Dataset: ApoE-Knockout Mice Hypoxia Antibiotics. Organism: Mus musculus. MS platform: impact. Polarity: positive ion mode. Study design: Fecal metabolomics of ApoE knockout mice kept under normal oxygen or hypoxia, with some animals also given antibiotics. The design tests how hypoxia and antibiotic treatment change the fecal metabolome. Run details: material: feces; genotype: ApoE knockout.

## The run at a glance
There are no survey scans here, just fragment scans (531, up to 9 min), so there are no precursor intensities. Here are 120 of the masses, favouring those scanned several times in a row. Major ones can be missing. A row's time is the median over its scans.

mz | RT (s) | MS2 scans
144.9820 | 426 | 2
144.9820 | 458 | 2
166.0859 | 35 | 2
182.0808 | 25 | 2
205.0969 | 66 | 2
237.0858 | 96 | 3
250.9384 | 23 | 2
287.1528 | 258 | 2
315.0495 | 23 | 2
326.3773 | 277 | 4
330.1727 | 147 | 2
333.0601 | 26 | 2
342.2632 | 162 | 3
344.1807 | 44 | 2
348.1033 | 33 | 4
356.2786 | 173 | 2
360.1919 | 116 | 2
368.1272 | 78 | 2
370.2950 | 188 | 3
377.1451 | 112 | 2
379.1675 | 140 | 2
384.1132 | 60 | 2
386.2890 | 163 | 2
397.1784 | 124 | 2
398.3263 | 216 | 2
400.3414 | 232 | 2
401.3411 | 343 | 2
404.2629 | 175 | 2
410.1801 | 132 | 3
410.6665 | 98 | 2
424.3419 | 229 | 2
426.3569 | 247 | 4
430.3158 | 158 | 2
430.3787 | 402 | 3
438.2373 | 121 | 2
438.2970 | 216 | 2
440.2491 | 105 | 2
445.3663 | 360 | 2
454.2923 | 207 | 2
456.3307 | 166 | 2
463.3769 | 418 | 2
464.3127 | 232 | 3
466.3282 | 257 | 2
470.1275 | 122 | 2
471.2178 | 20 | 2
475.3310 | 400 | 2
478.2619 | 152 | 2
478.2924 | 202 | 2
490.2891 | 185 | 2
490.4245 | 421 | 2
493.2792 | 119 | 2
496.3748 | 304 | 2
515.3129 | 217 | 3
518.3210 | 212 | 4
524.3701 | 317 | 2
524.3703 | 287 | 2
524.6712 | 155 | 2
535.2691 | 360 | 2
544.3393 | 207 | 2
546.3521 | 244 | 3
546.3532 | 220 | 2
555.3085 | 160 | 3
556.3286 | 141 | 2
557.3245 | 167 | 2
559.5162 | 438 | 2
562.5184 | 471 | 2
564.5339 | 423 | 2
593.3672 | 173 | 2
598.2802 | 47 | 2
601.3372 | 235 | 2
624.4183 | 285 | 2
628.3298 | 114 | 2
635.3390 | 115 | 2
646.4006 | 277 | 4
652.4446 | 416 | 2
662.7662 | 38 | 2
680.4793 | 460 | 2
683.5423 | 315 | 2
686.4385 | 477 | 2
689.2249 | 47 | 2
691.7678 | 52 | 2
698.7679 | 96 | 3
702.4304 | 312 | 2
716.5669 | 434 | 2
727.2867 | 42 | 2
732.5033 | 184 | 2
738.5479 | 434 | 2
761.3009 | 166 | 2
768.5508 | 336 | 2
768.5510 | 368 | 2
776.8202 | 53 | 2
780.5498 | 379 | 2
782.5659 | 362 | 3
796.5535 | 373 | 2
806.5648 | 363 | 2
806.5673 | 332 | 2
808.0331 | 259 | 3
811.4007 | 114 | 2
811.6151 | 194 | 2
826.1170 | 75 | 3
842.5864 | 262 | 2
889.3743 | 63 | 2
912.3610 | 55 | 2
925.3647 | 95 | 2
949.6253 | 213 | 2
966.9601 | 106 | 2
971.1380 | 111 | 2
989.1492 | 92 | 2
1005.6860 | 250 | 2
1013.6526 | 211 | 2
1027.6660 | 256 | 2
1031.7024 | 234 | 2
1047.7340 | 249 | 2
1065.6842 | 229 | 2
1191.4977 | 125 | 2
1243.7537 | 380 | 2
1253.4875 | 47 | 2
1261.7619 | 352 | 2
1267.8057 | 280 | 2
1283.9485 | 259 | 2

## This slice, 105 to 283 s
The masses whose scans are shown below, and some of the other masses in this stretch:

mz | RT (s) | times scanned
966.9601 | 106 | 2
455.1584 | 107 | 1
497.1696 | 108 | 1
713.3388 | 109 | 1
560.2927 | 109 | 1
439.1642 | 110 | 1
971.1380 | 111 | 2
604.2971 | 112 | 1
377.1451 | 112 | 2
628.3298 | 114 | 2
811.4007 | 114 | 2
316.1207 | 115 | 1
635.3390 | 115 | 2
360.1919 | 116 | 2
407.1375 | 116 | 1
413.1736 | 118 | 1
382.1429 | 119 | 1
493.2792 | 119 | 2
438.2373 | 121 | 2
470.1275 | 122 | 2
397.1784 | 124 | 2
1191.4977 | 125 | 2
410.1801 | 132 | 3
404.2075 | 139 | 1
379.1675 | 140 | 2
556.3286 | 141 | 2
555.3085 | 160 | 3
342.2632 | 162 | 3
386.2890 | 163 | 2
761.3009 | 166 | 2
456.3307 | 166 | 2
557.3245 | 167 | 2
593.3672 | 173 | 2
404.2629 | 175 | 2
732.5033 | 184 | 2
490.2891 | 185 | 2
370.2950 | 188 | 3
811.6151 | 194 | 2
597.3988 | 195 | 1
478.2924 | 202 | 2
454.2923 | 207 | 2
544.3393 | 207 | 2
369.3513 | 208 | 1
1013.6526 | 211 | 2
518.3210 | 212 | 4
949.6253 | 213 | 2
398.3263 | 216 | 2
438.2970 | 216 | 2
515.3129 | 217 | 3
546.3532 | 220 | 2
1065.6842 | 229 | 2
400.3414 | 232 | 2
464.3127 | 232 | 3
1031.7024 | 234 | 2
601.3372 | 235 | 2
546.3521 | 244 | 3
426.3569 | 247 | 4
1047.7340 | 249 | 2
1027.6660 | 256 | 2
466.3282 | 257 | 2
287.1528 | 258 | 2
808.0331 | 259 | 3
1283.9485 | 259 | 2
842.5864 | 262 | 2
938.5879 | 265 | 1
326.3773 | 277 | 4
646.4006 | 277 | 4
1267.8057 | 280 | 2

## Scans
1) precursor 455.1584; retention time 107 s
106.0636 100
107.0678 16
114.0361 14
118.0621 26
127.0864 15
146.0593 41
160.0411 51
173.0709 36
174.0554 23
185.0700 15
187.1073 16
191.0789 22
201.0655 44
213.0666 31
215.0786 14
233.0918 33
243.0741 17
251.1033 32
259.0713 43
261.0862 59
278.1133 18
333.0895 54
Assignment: Ion C19H27N4O7S+, likely [M+H]+ of C19H26N4O7S; structure open.
Structure candidates for C19H26N4O7S [M+H]+, most likely first:
- CC1(C)SC(C(NC(=O)C(N)c2ccccc2)C(=O)NC(CO)C(=O)O)NC1C(=O)O (in silico), p=0.15
- something else, p=0.85
Peaks:
- 333.0895 C16H17N2O4S+
- 278.1133 C13H16N3O4+
- 259.0713 C13H11N2O4+
- 251.1033 C9H19N2O4S+
- 233.0918 C12H13N2O3+
- 215.0786 C4H15N4O4S+
- 187.1073 C8H15N2O3+
- 173.0709 C10H9N2O+
- 160.0411 C6H10NO2S+
- 146.0593 C9H8NO+
- 127.0864 C6H11N2O+
- 114.0361 C5H8NS+

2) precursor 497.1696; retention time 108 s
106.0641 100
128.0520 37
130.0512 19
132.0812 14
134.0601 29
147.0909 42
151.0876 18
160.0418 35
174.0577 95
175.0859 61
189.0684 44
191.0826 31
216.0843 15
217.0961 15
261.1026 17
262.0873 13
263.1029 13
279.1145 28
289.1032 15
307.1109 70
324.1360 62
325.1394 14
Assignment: Probably not a sample metabolite as such: calcium adduct ion, CaC17H35N3O9S+.

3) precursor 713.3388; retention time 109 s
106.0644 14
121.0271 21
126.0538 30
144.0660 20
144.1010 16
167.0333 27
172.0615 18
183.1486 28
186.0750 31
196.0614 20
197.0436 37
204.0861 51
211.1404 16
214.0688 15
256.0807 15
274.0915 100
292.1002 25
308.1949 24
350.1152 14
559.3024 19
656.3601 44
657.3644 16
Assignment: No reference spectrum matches. No confident formula. Small ions: 106.0644 C7H8N+.

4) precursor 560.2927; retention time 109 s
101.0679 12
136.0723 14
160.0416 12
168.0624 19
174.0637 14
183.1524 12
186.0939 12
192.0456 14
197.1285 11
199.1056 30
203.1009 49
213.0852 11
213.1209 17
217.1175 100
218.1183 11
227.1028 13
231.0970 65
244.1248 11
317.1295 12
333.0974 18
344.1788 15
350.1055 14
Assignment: Ion C24H42N5O10+, likely [M+H]+ of C24H41N5O10; structure open. Likely class: Polypeptides. A better scan would help confirm this.
Structure candidates for C24H41N5O10 [M+H]+, most likely first:
- CCC(C)C(NC(=O)C(CCC(=O)O)NC(=O)C(N)C(C)O)C(=O)N1CCCC1C(=O)NC(C(=O)O)C(C)O (in silico), p=0.11
- CC(C)CC(NC(=O)C(CCC(=O)O)NC(=O)C(N)C(C)O)C(=O)N1CCCC1C(=O)NC(C(=O)O)C(C)O (in silico), p=0.07
- something else, p=0.82
Peaks:
- 350.1055 C13H20NO10+
- 344.1788 C15H26N3O6+
- 317.1295 C8H21N4O9+
- 244.1248 C5H18N5O6+
- 231.0970 C9H15N2O5+
- 227.1028 C10H15N2O4+
- 217.1175 C9H17N2O4+
- 213.1209 C8H15N5O2+•
- 213.0852 C9H13N2O4+
- 203.1009 C8H15N2O4+
- 197.1285 C10H17N2O2+

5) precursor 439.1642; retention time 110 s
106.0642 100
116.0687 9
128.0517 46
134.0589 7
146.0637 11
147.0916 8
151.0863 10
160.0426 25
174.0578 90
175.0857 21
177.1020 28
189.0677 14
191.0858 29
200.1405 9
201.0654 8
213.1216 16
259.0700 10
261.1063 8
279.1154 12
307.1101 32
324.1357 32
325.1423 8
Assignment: Ion C19H27N4O6S+, likely [M+H]+ of C19H26N4O6S; structure open. Likely class: Carboxylic acids and derivatives. A better scan would help confirm this.
Peaks:
- 324.1357 C15H22N3O3S+
- 307.1101 C15H19N2O3S+
- 279.1154 C14H19N2O2S+
- 261.1063 C10H17N2O6+
- 213.1216 C10H17N2O3+
- 191.0858 C15H11+
- 189.0677 C7H13N2O2S+
- 177.1020 C10H13N2O+
- 175.0857 C10H11N2O+
- 174.0578 C7H12NO2S+
- 160.0426 C6H10NO2S+
- 151.0863 C8H11N2O+
- 147.0916 C9H11N2+
- 146.0637 C6H12NOS+
- 134.0589 C8H8NO+
- 128.0517 C6H10NS+
- 106.0642 C7H8N+

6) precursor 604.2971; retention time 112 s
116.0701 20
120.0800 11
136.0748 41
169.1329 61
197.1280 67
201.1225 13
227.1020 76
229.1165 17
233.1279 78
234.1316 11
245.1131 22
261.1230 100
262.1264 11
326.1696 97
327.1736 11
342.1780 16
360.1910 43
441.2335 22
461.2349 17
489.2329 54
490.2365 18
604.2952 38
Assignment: [M+H]+ of C29H41N5O9; probably beta-casochemotide-1, CC(C)C(NC(=O)C1CCCN1C(=O)C(N)Cc1ccc(O)cc1)C(=O)NC(CCC(=O)O)C(=O)N1CCCC1C(=O)O or a near isomer. Likely class: Polypeptides.
Peaks:
- 604.2952 precursor
- 489.2329 C24H33N4O7+
- 360.1910 C19H26N3O4+
- 342.1780 C19H24N3O3+
- 326.1696 C15H24N3O5+
- 261.1230 C14H17N2O3+
- 245.1131 C10H17N2O5+
- 233.1279 C13H17N2O2+
- 229.1165 C10H17N2O4+
- 227.1020 C10H15N2O4+
- 201.1225 C9H17N2O3+
- 197.1280 C10H17N2O2+
- 169.1329 C9H17N2O+
- 136.0748 C8H10NO+
- 120.0800 C8H10N+
- 116.0701 C5H10NO2+

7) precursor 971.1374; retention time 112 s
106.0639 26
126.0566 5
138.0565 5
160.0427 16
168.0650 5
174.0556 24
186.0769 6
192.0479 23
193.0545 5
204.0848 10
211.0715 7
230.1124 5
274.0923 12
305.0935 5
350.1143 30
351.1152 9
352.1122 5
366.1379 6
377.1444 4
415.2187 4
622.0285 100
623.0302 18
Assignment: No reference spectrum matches. No confident formula. Small ions: 168.0650 C8H10NO3+, 106.0639 C7H8N+.

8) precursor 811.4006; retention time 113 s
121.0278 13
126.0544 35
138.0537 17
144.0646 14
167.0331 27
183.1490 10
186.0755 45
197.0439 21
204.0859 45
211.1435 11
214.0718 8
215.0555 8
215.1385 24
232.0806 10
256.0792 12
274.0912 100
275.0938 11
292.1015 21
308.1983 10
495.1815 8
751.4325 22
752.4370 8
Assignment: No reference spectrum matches. No confident formula. Small ions: 144.0646 C6H10NO3+.

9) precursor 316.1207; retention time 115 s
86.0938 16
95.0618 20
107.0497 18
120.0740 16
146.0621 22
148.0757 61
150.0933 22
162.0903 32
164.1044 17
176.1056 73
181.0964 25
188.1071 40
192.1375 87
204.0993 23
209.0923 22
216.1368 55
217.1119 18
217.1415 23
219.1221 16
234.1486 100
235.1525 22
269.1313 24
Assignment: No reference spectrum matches. Candidate ion formulas, none certain: C14H22NO5S+ 0.21.

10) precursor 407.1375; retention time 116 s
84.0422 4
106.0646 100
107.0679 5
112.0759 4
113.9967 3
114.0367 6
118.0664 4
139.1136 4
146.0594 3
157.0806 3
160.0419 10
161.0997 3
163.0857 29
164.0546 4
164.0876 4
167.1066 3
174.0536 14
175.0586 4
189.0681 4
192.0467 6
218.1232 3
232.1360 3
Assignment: Tentatively CNC(=O)NC(C(=O)NC1C(=O)N2C1SC(C)(C)C2C(=O)O)c1ccccc1 or a related isomer (C18H22N4O5S, [M+H]+). Likely class: Peptidomimetics.
Peaks:
- 192.0467 C10H10NOS+
- 174.0536 C10H8NO2+
- 163.0857 C9H11N2O+
- 160.0419 C6H10NO2S+
- 114.0367 C5H8NS+
- 106.0646 C7H8N+

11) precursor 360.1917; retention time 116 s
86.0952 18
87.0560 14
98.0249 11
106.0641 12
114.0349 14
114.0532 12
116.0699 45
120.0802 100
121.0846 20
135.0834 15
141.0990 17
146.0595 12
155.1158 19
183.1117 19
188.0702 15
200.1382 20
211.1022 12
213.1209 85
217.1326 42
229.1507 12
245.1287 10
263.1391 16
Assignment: Ion C19H26N3O4+, likely [M+H]+ of C19H25N3O4; structure open.
Structure candidates for C19H25N3O4 [M+H]+, most likely first:
- Phe-Pro-Pro, NC(Cc1ccccc1)C(=O)N1CCCC1C(=O)N1CCCC1C(=O)O, p=0.23
- Pro-Phe-Pro, O=C(NC(Cc1ccccc1)C(=O)N1CCCC1C(=O)O)C1CCCN1, p=0.21
- something else, p=0.56
Peaks:
- 263.1391 C14H19N2O3+
- 245.1287 C14H17N2O2+
- 217.1326 C13H17N2O+
- 200.1382 C9H18N3O2+
- 188.0702 C11H10NO2+
- 183.1117 C9H15N2O2+
- 146.0595 C9H8NO+
- 120.0802 C8H10N+
- 116.0699 C5H10NO2+
- 106.0641 C7H8N+
- 86.0952 C5H12N+

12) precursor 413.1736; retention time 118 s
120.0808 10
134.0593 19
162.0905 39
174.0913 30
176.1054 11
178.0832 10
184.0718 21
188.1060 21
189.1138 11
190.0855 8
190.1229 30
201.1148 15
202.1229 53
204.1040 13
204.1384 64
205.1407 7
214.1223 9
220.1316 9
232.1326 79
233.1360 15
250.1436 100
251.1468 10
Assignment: Ion formula probably C19H29N2O6S+. A better scan would help confirm this.
Peaks:
- 250.1436 C14H20NO3+
- 232.1326 C14H18NO2+
- 220.1316 C13H18NO2+
- 214.1223 C14H16NO+
- 204.1384 C13H18NO+
- 204.1040 C9H18NO2S+
- 202.1229 C13H16NO+
- 201.1148 C13H15NO+•
- 190.1229 C12H16NO+
- 190.0855 C11H12NO2+
- 189.1138 C12H15NO+•
- 188.1060 C12H14NO+
- 176.1054 C11H14NO+
- 174.0913 C11H12NO+
- 162.0905 C10H12NO+
- 134.0593 C8H8NO+
- 120.0808 C8H10N+

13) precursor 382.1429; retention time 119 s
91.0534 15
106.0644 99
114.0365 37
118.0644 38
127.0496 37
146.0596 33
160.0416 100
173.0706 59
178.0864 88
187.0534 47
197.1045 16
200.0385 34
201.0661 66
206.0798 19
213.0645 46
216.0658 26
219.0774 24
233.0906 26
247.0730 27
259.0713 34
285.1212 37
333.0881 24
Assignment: Ion C17H24N3O5S+, likely [M+H]+ of C17H23N3O5S; structure open. Likely class: Carboxylic acids and derivatives. A better scan would help confirm this.
Peaks:
- 333.0881 C16H17N2O4S+
- 285.1212 C16H17N2O3+
- 259.0713 C13H11N2O4+
- 247.0730 C9H15N2O4S+
- 233.0906 C12H13N2O3+
- 219.0774 C8H15N2O3S+
- 216.0658 C12H10NO3+
- 213.0645 C12H9N2O2+
- 206.0798 C11H12NO3+
- 201.0661 C11H9N2O2+
- 200.0385 C11H8N2S+•
- 197.1045 C10H15NO3+•
- 178.0864 C10H12NO2+
- 173.0706 C10H9N2O+
- 160.0416 C6H10NO2S+
- 146.0596 C9H8NO+
- 127.0496 C5H7N2O2+
- 118.0644 C8H8N+
- 114.0365 C5H8NS+
- 106.0644 C7H8N+
- 91.0534 C7H7+

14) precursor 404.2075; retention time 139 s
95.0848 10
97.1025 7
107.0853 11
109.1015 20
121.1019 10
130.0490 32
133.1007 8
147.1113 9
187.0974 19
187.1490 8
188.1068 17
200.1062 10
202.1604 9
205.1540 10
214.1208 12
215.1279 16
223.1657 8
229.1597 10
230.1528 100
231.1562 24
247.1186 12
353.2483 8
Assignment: Ion formula probably C19H34NO6S+. A better scan would help confirm this.
Peaks:
- 229.1597 C13H25OS+
- 215.1279 C11H19O4+
- 214.1208 C14H16NO+
- 202.1604 C11H24NS+
- 200.1062 C13H14NO+
- 188.1068 C12H14NO+
- 187.0974 C12H13NO+•
- 133.1007 C10H13+
- 109.1015 C8H13+
- 107.0853 C8H11+
- 95.0848 C7H11+

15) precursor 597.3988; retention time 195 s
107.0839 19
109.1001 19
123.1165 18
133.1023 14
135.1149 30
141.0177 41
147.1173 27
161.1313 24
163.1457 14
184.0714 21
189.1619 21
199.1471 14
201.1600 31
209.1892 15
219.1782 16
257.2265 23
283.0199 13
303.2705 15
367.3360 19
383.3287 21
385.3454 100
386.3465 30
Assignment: Composition C33H57O9+; not identified further.
Peaks:
- 385.3454 C27H45O+
- 383.3287 C27H43O+
- 367.3360 C27H43+
- 257.2265 C19H29+
- 209.1892 C14H25O+
- 199.1471 C15H19+
- 189.1619 C14H21+
- 161.1313 C12H17+
- 141.0177 C6H5O4+
- 123.1165 C9H15+
- 109.1001 C8H13+

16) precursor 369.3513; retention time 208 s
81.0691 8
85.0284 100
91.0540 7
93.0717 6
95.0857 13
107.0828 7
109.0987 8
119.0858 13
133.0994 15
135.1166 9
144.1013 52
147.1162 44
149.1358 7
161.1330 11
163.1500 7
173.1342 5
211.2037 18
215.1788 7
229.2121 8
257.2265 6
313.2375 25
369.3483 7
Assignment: Ion formula probably C27H45+. Some main peaks are unassigned, so the spectrum may be mixed.

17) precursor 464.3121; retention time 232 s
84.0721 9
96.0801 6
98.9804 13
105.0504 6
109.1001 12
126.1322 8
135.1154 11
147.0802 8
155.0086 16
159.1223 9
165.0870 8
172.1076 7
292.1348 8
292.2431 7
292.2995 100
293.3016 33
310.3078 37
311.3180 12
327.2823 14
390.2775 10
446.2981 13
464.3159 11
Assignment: A weak lead: LPE O-18:2, C23H46NO6P, [M+H]+.
Peaks:
- 464.3159 precursor
- 446.2981 C23H45NO5P+
- 310.3078 C20H40NO+
- 292.2995 C20H38N+
- 147.0802 C10H11O+
- 135.1154 C10H15+
- 109.1001 C8H13+
- 96.0801 C6H10N+

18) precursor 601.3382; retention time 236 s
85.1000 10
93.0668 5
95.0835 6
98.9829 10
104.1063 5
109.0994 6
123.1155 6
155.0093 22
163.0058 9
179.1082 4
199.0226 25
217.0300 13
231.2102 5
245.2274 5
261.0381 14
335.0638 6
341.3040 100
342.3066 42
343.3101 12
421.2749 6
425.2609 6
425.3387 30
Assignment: A weak lead: LPI 18:0, C27H53O12P, [M+H]+. A better scan would help confirm this.
Peaks:
- 425.3387 C22H50O5P+
- 421.2749 C21H41O8+
- 341.3040 C21H41O3+
- 261.0381 C13H9O6+
- 231.2102 C17H27+
- 199.0226 C8H7O6+
- 155.0093 C3H8O5P+
- 123.1155 C9H15+
- 98.9829 H4O4P+
- 85.1000 C6H13+

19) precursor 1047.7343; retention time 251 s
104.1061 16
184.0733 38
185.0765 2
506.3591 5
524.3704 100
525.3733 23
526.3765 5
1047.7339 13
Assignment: Composition C52H109N2O14P2+; not identified further. Some main peaks are unassigned, so the spectrum may be mixed.

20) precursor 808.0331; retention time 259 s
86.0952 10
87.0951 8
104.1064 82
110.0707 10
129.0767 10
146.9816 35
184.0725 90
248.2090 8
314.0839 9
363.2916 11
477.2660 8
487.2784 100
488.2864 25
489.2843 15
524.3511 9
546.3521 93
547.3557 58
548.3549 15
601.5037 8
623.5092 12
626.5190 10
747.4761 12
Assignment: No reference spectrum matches. No confident formula. Small ions: 104.1064 C5H14NO+, 86.0952 C5H12N+.

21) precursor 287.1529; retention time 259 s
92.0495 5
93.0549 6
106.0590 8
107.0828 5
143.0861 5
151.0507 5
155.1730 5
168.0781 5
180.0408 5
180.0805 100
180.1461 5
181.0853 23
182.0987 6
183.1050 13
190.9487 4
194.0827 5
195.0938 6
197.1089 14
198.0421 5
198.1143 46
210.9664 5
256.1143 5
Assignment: Ion formula probably C20H19N2+. A better scan would help confirm this.
Peaks:
- 198.1143 C13H14N2+•
- 180.0805 C13H10N+
- 92.0495 C6H6N+

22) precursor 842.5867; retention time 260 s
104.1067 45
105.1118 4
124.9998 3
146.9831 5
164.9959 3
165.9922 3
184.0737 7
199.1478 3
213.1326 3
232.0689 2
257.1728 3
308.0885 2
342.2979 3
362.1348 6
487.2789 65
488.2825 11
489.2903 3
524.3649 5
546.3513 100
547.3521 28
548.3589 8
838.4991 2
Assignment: Ion formula probably C46H85NO10P+. A better scan would help confirm this.
Peaks:
- 546.3513 C28H53NO7P+
- 487.2789 C25H44O7P+
- 146.9831 C4H4O4P+
- 104.1067 C5H14NO+

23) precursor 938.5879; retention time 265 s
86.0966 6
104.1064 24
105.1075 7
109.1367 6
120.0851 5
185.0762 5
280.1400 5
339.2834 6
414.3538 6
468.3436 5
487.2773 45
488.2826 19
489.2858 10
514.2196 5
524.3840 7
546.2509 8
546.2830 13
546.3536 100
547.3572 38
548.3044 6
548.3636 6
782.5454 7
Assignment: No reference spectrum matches. No confident formula. Small ions: 104.1064 C5H14NO+, 86.0966 C5H12N+.

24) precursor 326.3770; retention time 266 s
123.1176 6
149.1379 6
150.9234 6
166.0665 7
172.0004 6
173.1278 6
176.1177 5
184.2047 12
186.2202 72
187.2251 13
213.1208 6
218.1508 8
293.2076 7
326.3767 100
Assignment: [M]+ of C22H48N; probably Didecyl-dimethylammonium, CCCCCCCCCC[N+](C)(C)CCCCCCCCCC or a near isomer. Likely class: Organonitrogen compounds.
Structure candidates for C22H48N [M]+, most likely first:
- Didecyl-dimethylammonium, CCCCCCCCCC[N+](C)(C)CCCCCCCCCC, p=0.34
- something else, p=0.66
Peaks:
- 326.3767 precursor
- 186.2202 C12H28N+
- 184.2047 C12H26N+

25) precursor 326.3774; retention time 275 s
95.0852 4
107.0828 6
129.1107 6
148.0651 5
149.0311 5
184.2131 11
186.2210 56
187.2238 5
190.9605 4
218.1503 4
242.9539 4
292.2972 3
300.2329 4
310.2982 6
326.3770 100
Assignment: Tentatively Didecyl-dimethylammonium, CCCCCCCCCC[N+](C)(C)CCCCCCCCCC or a related isomer (C22H48N, [M]+). Likely class: Organonitrogen compounds.
Structure candidates for C22H48N [M]+, most likely first:
- Didecyl-dimethylammonium, CCCCCCCCCC[N+](C)(C)CCCCCCCCCC, p=0.34
- something else, p=0.66
Peaks:
- 326.3770 precursor
- 186.2210 C12H28N+

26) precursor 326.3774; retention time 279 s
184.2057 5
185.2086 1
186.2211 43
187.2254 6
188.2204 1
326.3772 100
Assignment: Tentatively Didecyl-dimethylammonium, CCCCCCCCCC[N+](C)(C)CCCCCCCCCC or a related isomer (C22H48N, [M]+). Likely class: Organonitrogen compounds. A better scan would help confirm this.
Peaks:
- 326.3772 precursor
- 186.2211 C12H28N+
- 184.2057 C12H26N+

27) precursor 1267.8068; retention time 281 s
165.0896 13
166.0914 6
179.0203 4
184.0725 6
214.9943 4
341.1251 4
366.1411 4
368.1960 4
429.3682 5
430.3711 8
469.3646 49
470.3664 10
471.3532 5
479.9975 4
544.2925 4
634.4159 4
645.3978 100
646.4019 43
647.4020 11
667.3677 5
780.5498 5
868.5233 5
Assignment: Composition C70H116NaO18+; not identified further. Some main peaks are unassigned, so the spectrum may be mixed.

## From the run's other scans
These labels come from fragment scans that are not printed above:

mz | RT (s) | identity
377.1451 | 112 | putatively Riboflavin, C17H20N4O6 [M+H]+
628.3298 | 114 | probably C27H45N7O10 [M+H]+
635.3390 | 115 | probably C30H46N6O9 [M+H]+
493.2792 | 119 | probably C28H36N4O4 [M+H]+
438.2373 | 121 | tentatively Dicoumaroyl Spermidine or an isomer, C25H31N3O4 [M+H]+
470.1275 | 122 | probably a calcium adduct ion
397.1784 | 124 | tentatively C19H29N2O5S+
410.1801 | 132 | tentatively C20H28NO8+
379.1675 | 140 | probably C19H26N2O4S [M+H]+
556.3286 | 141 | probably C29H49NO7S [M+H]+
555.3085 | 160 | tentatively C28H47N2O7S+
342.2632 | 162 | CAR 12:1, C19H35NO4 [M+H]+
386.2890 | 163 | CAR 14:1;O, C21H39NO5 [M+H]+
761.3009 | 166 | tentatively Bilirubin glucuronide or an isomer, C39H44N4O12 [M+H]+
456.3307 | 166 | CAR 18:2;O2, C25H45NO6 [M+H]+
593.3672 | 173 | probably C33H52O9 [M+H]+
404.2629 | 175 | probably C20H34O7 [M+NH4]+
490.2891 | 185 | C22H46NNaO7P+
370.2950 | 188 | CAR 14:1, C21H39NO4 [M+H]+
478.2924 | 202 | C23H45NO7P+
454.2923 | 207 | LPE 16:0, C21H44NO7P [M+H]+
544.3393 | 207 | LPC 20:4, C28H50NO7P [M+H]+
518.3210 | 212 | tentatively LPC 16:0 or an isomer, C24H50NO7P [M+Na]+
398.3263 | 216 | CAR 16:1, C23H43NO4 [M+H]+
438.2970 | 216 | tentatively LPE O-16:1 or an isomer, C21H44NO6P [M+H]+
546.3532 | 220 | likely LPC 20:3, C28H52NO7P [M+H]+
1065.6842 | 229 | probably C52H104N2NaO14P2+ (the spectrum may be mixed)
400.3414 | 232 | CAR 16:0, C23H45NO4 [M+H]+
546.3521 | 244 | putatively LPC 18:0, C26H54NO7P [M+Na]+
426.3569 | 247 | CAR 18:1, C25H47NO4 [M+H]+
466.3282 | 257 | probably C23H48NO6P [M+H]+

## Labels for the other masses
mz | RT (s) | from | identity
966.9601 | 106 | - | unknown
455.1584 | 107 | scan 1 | probably C19H26N4O7S [M+H]+
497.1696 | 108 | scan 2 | probably a calcium adduct ion
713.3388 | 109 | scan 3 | unknown
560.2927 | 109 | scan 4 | probably C24H41N5O10 [M+H]+
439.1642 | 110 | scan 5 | probably C19H26N4O6S [M+H]+
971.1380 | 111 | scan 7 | unknown
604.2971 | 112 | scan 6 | likely beta-casochemotide-1 or an isomer, C29H41N5O9 [M+H]+
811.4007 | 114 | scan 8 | unknown
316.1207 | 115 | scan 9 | unknown
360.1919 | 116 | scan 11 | probably C19H25N3O4 [M+H]+
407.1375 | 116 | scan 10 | tentatively CNC(=O)NC(C(=O)NC1C(=O)N2C1SC(C)(C)C2C(=O)O)c1ccccc1 or an isomer, C18H22N4O5S [M+H]+
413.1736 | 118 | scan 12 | tentatively C19H29N2O6S+
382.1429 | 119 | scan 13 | probably C17H23N3O5S [M+H]+
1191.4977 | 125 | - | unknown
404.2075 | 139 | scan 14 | tentatively C19H34NO6S+
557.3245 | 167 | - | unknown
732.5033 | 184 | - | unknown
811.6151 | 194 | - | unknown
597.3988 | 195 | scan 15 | C33H57O9+
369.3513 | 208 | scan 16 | tentatively C27H45+ (the spectrum may be mixed)
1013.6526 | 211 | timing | probably [2M+Na]+ of the molecule that gives 518.3210 (tentatively LPC 16:0 or an isomer)
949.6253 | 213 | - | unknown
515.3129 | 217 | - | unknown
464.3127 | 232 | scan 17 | tentatively LPE O-18:2, C23H46NO6P [M+H]+
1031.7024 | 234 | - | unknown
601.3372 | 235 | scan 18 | tentatively LPI 18:0, C27H53O12P [M+H]+
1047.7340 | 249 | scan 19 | probably C52H109N2O14P2+ (the spectrum may be mixed)
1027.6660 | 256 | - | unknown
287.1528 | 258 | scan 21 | tentatively C20H19N2+
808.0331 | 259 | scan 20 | unknown
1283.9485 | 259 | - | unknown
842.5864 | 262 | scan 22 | tentatively C46H85NO10P+
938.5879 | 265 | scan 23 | unknown
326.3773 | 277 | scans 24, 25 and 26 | likely Didecyl-dimethylammonium or an isomer, C22H48N [M]+, usually a lab contaminant
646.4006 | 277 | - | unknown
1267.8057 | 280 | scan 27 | probably C70H116NaO18+ (the spectrum may be mixed)

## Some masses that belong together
- At 212 s, 2 masses probably come from one molecule, tentatively LPC 16:0 or an isomer (C24H50NO7P): 518.3210 [M+Na]+ and 1013.6526 [2M+Na]+.